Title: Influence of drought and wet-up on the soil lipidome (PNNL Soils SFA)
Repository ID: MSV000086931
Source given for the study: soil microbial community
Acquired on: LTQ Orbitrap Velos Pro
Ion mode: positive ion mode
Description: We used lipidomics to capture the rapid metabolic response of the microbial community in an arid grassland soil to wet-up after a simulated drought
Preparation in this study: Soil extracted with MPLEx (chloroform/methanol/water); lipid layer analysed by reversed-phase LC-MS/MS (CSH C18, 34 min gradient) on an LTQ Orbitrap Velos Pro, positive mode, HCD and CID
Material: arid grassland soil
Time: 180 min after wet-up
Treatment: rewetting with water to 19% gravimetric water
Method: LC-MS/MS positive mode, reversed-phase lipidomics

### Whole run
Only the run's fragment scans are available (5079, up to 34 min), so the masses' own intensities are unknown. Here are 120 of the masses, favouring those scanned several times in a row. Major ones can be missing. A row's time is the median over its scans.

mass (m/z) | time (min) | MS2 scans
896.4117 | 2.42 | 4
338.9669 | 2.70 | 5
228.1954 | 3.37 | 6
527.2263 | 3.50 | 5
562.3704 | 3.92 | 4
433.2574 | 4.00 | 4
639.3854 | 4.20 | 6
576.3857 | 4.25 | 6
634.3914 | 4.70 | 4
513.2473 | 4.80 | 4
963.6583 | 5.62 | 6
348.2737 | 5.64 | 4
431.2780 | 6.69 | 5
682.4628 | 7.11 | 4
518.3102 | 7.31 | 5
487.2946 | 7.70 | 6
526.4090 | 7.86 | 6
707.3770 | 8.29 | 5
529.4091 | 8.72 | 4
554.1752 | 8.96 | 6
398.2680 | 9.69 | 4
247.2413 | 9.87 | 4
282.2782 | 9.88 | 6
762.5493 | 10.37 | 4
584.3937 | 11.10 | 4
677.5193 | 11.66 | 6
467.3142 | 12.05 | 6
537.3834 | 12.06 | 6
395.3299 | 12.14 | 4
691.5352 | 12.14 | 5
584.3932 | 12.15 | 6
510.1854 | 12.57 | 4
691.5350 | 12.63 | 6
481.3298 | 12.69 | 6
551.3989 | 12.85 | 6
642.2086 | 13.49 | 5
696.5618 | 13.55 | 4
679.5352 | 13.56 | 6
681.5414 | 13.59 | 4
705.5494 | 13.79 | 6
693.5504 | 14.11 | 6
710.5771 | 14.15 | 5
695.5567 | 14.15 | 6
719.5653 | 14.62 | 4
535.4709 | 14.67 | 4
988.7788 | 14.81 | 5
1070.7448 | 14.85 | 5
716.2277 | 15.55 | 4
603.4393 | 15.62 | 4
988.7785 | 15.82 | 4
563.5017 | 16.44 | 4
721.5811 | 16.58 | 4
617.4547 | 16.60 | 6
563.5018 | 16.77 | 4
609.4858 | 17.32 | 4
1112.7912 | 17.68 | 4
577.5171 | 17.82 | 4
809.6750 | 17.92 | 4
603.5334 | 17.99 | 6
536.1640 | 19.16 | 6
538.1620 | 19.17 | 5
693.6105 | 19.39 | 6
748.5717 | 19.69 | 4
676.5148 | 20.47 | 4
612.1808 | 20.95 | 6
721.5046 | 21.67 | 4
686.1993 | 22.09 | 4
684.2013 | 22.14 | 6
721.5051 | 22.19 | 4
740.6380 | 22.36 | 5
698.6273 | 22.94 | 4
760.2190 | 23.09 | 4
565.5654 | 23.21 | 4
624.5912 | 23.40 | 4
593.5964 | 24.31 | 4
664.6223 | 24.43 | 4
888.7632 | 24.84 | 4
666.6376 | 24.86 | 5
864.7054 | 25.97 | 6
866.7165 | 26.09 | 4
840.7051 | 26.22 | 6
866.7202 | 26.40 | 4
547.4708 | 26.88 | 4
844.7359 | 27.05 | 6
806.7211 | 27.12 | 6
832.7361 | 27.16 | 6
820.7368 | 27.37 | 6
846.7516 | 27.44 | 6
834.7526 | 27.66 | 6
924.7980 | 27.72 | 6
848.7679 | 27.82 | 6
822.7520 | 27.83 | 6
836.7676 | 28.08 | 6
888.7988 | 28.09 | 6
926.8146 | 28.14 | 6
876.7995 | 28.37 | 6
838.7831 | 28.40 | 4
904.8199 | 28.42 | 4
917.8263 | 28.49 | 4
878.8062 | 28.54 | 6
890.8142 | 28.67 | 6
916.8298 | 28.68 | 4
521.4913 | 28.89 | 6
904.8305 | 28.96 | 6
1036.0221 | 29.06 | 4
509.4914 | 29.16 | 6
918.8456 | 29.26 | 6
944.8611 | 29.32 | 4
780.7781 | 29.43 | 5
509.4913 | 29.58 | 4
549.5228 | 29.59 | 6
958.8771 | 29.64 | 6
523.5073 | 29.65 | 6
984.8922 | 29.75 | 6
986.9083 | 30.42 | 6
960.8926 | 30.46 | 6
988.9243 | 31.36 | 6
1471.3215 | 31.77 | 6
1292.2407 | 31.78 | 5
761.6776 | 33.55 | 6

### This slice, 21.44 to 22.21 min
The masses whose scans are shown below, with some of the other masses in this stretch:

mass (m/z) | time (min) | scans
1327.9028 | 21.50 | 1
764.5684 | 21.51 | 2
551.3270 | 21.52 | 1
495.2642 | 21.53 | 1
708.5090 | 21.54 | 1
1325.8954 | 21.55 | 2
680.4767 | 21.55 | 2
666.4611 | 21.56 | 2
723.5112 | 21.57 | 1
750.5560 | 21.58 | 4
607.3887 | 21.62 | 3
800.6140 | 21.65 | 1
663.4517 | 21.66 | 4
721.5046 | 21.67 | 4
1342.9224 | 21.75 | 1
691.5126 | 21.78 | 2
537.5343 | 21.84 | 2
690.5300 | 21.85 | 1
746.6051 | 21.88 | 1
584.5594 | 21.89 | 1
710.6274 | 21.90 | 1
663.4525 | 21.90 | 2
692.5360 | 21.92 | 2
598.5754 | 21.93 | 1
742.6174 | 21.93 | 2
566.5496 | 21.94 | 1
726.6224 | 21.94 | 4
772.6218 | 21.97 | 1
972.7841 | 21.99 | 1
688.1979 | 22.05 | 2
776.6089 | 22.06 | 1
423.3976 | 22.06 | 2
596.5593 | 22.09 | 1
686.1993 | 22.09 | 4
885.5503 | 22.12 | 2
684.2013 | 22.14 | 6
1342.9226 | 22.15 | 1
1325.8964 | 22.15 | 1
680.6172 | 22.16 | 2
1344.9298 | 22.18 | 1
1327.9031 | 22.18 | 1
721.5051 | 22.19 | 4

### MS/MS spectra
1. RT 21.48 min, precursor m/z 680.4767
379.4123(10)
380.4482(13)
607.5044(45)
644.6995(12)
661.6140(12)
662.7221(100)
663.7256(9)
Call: Tentative composition C42H67NO4P+. Another ion of the same compound would help confirm this.

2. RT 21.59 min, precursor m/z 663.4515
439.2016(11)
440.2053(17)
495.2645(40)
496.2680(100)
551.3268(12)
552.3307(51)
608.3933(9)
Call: The ion is C42H64O4P+. Some main peaks are unassigned, so the spectrum may be mixed.

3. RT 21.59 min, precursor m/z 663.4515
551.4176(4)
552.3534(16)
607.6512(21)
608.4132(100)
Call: [M+H]+ of C42H63O4P, probably Tris(2,4-di-tert-butylphenyl)phosphate, CC(C)(C)c1ccc(OP(=O)(Oc2ccc(C(C)(C)C)cc2C(C)(C)C)Oc2ccc(C(C)(C)C)cc2C(C)(C)C)c(C(C)(C)C)c1. Class: Organic phosphoric acids and derivatives. This scan alone may not settle the call.
Candidates for C42H63O4P [M+H]+, with the chance of each: Tris(2,4-di-tert-butylphenyl)phosphate, CC(C)(C)c1ccc(OP(=O)(Oc2ccc(C(C)(C)C)cc2C(C)(C)C)Oc2ccc(C(C)(C)C)cc2C(C)(C)C)c(C(C)(C)C)c1, p=0.78 | none of these, p=0.22

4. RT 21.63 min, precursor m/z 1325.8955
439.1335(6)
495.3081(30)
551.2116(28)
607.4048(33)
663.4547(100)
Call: The ion is C84H127O8P2+. Another ion of the same compound would help confirm this. Some main peaks are unassigned, so the spectrum may be mixed.

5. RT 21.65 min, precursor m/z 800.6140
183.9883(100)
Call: Tentative composition C45H87NO8P+. This scan alone may not settle the call.

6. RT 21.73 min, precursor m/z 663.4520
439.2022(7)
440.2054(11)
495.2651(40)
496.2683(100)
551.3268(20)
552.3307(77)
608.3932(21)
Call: The ion is C42H64O4P+. Some main peaks are unassigned, so the spectrum may be mixed.

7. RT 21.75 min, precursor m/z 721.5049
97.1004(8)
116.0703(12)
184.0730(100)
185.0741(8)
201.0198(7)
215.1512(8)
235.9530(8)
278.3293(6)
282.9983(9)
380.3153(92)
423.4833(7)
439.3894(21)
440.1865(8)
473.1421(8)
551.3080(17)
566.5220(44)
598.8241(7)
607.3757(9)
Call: Low-mass fragments fit 116.0703 C5H10NO2+, 97.1004 C7H13+.

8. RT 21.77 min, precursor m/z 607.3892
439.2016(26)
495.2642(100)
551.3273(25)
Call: Likely formula C38H55O4P ([M+H]+, ion C38H56O4P+). Class: Organic phosphoric acids and derivatives.
Fragment ions: 439.2016 = C26H32O4P+ | 495.2642 = C30H40O4P+ | 551.3273 = C34H48O4P+
Candidates for C38H55O4P [M+H]+, with the chance of each: CC(C)(C)c1ccc(OP(=O)(Oc2ccc(C(C)(C)C)cc2C(C)(C)C)Oc2ccc(C(C)(C)C)cc2C(C)(C)C)cc1 (in silico), p=0.16 | (2-tert-butylphenyl) bis(2,4-ditert-butylphenyl) phosphate, CC(C)(C)c1ccc(OP(=O)(Oc2ccccc2C(C)(C)C)Oc2ccc(C(C)(C)C)cc2C(C)(C)C)c(C(C)(C)C)c1, p=0.04 | none of these, p=0.80

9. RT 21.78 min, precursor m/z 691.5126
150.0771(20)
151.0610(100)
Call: Low-mass fragments fit 151.0610 C6H7N4O+, 150.0771 C6H8N5+.

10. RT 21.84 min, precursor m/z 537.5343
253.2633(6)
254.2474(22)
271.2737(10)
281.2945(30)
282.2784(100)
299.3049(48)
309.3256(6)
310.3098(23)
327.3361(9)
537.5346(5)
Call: [M+H]+ of C34H68N2O2; a weak lead is N-[2-(hexadecanoylamino)ethyl]hexadecanamide, CCCCCCCCCCCCCCCC(=O)NCCNC(=O)CCCCCCCCCCCCCCC or something close to it. Class: Fatty Acyls.
Fragment ions: 253.2633 = C16H33N2+ | 254.2474 = C16H32NO+ | 271.2737 = C16H35N2O+ | 281.2945 = C18H37N2+ | 282.2784 = C18H36NO+ | 299.3049 = C18H39N2O+ | 309.3256 = C20H41N2+ | 310.3098 = C20H40NO+ | 327.3361 = C20H43N2O+ | 537.5346 = C34H69N2O2+ (precursor)

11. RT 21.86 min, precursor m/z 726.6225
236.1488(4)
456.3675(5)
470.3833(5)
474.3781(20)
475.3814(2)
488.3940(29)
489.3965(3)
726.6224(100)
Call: DGTS or DGTA betaine lipid; DGTS 33:0; C43H83NO7; [M+H]+. Only the total of carbons and double bonds is known.
Fragment ions: 236.1488 = C10H22NO5+ | 456.3675 = C26H50NO5+ | 470.3833 = C27H52NO5+ | 474.3781 = C26H52NO6+ | 488.3940 = C27H54NO6+ | 726.6224 = C43H84NO7+ (precursor)

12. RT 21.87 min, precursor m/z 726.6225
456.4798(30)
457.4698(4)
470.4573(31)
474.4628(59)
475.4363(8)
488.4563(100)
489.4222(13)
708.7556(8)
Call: Likely formula C43H83NO7 ([M+H]+, ion C43H84NO7+). This scan alone may not settle the call.
Fragment ions: 470.4573 = C29H60NO3+ | 475.4363 = C28H59O5+ | 488.4563 = C33H60O2+•

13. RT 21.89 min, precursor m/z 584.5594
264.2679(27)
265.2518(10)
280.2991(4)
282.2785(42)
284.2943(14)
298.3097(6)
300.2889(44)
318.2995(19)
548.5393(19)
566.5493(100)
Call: C36H73NO4, seen as [M+H]+: Cer 36:0;O3.
Fragment ions: 264.2679 = C18H34N+ | 265.2518 = C18H33O+ | 282.2785 = C18H36NO+ | 284.2943 = C18H38NO+ | 300.2889 = C18H38NO2+ | 318.2995 = C18H40NO3+ | 548.5393 = C36H70NO2+ | 566.5493 = C36H72NO3+

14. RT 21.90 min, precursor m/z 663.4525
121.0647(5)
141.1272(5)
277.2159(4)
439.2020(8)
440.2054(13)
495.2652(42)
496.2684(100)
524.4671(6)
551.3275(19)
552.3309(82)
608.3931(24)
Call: The ion is C42H64O4P+.

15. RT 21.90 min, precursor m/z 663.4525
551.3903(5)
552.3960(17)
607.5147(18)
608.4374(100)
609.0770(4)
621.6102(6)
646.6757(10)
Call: The ion is C42H64O4P+. This scan alone may not settle the call.

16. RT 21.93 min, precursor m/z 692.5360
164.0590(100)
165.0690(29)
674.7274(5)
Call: Formula candidates: C41H75NO5P+ 0.17.

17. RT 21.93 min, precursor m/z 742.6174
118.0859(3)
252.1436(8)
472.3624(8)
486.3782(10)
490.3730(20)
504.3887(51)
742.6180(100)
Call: Likely formula C43H83NO8 ([M+H]+, ion C43H84NO8+).
Fragment ions: 118.0859 = C5H12NO2+ | 252.1436 = C10H22NO6+ | 472.3624 = C26H50NO6+ | 486.3782 = C27H52NO6+ | 490.3730 = C26H52NO7+ | 504.3887 = C27H54NO7+ | 742.6180 = C43H84NO8+ (precursor)

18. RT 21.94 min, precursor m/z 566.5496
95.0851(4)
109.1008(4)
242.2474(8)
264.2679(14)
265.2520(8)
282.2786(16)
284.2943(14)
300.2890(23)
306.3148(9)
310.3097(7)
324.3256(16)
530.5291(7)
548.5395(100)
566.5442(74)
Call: Comes out with scan 13, and the two masses fit one molecule, C36H73NO4, as [M+H]+ there and [M+H-H2O]+ here. That would make the ion C36H72NO3+.
Fragment ions: 95.0851 = C7H11+ | 109.1008 = C8H13+ | 264.2679 = C18H34N+ | 282.2786 = C18H36NO+ | 284.2943 = C18H38NO+ | 300.2890 = C18H38NO2+ | 530.5291 = C36H68NO+ | 548.5395 = C36H70NO2+ | 566.5442 = C36H72NO3+ (precursor)

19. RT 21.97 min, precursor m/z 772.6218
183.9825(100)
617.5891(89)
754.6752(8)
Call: Tentative composition C44H87NO7P+. This scan alone may not settle the call.

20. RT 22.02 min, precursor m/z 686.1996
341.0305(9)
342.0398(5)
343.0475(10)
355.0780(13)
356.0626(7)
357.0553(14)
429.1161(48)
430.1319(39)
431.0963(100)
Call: Likely siloxane background ion. This scan alone may not settle the call.

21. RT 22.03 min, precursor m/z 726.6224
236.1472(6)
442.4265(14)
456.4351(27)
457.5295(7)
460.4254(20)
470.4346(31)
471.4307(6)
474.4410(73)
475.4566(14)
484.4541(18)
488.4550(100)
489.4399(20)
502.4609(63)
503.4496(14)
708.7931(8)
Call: The ion is C43H84NO7+. This scan alone may not settle the call.

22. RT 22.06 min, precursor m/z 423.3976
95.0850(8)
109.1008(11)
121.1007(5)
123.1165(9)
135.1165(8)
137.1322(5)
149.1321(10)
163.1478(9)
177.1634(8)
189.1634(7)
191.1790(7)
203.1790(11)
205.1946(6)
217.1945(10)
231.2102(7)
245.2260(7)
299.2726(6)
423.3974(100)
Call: Tentative composition C31H51+.
Fragment ions: 95.0850 = C7H11+ | 109.1008 = C8H13+ | 121.1007 = C9H13+ | 123.1165 = C9H15+ | 135.1165 = C10H15+ | 137.1322 = C10H17+ | 149.1321 = C11H17+ | 163.1478 = C12H19+ | 177.1634 = C13H21+ | 189.1634 = C14H21+ | 191.1790 = C14H23+ | 203.1790 = C15H23+ | 205.1946 = C15H25+ | 217.1945 = C16H25+ | 231.2102 = C17H27+ | 245.2260 = C18H29+ | 299.2726 = C22H35+ | 423.3974 = C31H51+ (precursor)

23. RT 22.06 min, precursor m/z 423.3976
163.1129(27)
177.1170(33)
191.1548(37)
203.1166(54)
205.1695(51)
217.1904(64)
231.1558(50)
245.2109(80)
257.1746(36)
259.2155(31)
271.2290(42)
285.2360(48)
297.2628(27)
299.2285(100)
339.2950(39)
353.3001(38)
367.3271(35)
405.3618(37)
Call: Tentative composition C31H51+. This scan alone may not settle the call. Some main peaks are unassigned, so the spectrum may be mixed.

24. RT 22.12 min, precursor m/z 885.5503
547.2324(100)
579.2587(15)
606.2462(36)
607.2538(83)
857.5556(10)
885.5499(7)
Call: [M+H]+ of C55H72N4O6; a weak lead is Pheophytin-b, C=Cc1c(C)c2cc3nc(c4c5[nH]c(cc6nc(cc1[nH]2)C(C=O)=C6CC)c(C)c5C(=O)C4C(=O)OC)C(CCC(=O)OCC=C(C)CCCC(C)CCCC(C)CCCC(C)C)C3C or something close to it.
Fragment ions: 547.2324 = C33H31N4O4+ | 579.2587 = C34H35N4O5+ | 606.2462 = C35H34N4O6+• | 607.2538 = C35H35N4O6+ | 857.5556 = C54H73N4O5+ | 885.5499 = C55H73N4O6+ (precursor)

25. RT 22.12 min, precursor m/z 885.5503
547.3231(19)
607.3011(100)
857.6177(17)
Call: [M+H]+ of C55H72N4O6; a weak lead is Pheophytin-b, C=Cc1c(C)c2cc3nc(c4c5[nH]c(cc6nc(cc1[nH]2)C(C=O)=C6CC)c(C)c5C(=O)C4C(=O)OC)C(CCC(=O)OCC=C(C)CCCC(C)CCCC(C)CCCC(C)C)C3C or something close to it. This scan alone may not settle the call.
Fragment ions: 547.3231 = C41H41N+• | 607.3011 = C37H41N3O5+•

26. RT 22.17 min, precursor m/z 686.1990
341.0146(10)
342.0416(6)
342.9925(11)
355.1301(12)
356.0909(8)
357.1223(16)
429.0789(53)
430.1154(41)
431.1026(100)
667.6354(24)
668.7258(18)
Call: Likely siloxane background ion. This scan alone may not settle the call.

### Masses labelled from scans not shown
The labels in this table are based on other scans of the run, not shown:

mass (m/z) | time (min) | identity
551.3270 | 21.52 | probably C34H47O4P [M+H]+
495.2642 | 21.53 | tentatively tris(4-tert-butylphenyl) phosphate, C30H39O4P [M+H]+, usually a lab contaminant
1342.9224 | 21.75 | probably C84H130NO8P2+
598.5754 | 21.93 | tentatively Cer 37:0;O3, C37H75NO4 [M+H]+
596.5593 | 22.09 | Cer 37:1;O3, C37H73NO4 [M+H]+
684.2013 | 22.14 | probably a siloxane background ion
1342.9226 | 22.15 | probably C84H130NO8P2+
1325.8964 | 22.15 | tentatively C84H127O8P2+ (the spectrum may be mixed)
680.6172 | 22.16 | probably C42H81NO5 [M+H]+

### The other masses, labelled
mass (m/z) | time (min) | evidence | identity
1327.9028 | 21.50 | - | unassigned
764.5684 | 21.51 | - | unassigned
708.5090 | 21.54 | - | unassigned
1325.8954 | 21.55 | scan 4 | probably C84H127O8P2+ (the spectrum may be mixed)
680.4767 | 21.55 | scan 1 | tentatively C42H67NO4P+
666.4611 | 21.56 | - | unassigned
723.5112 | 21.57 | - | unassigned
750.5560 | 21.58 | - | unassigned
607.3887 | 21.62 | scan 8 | probably C38H55O4P [M+H]+
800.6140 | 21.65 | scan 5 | tentatively C45H87NO8P+
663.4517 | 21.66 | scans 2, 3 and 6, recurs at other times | likely Tris(2,4-di-tert-butylphenyl)phosphate, C42H63O4P [M+H]+, usually a lab contaminant (perhaps background, or a peak's tail)
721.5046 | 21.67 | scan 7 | unassigned
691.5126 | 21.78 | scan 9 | unassigned
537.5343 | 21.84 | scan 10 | tentatively N-[2-(hexadecanoylamino)ethyl]hexadecanamide or an isomer, C34H68N2O2 [M+H]+, usually a lab contaminant
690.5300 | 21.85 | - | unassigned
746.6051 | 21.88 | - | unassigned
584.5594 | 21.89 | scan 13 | putatively Cer 36:0;O3, C36H73NO4 [M+H]+
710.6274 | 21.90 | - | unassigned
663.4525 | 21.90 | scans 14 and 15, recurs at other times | probably C42H64O4P+ (perhaps background, or a peak's tail)
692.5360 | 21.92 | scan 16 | unassigned
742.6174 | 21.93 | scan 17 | probably C43H83NO8 [M+H]+
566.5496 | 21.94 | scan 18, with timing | probably [M+H-H2O]+ of the molecule that gives 584.5594 (putatively Cer 36:0;O3)
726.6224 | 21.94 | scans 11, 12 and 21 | DGTS 33:0, C43H83NO7 [M+H]+
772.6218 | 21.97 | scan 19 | tentatively C44H87NO7P+
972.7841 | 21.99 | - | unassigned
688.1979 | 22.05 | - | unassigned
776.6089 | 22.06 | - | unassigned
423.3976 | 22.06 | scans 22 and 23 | tentatively C31H51+
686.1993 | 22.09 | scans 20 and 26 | probably a siloxane background ion
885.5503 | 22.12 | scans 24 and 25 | tentatively Pheophytin-b or an isomer, C55H72N4O6 [M+H]+
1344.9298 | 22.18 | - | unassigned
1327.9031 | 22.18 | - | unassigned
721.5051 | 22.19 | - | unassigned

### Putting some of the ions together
- At 21.89 min, 2 masses probably come from one molecule, putatively Cer 36:0;O3 (C36H73NO4): 584.5594 [M+H]+ and 566.5496 [M+H-H2O]+.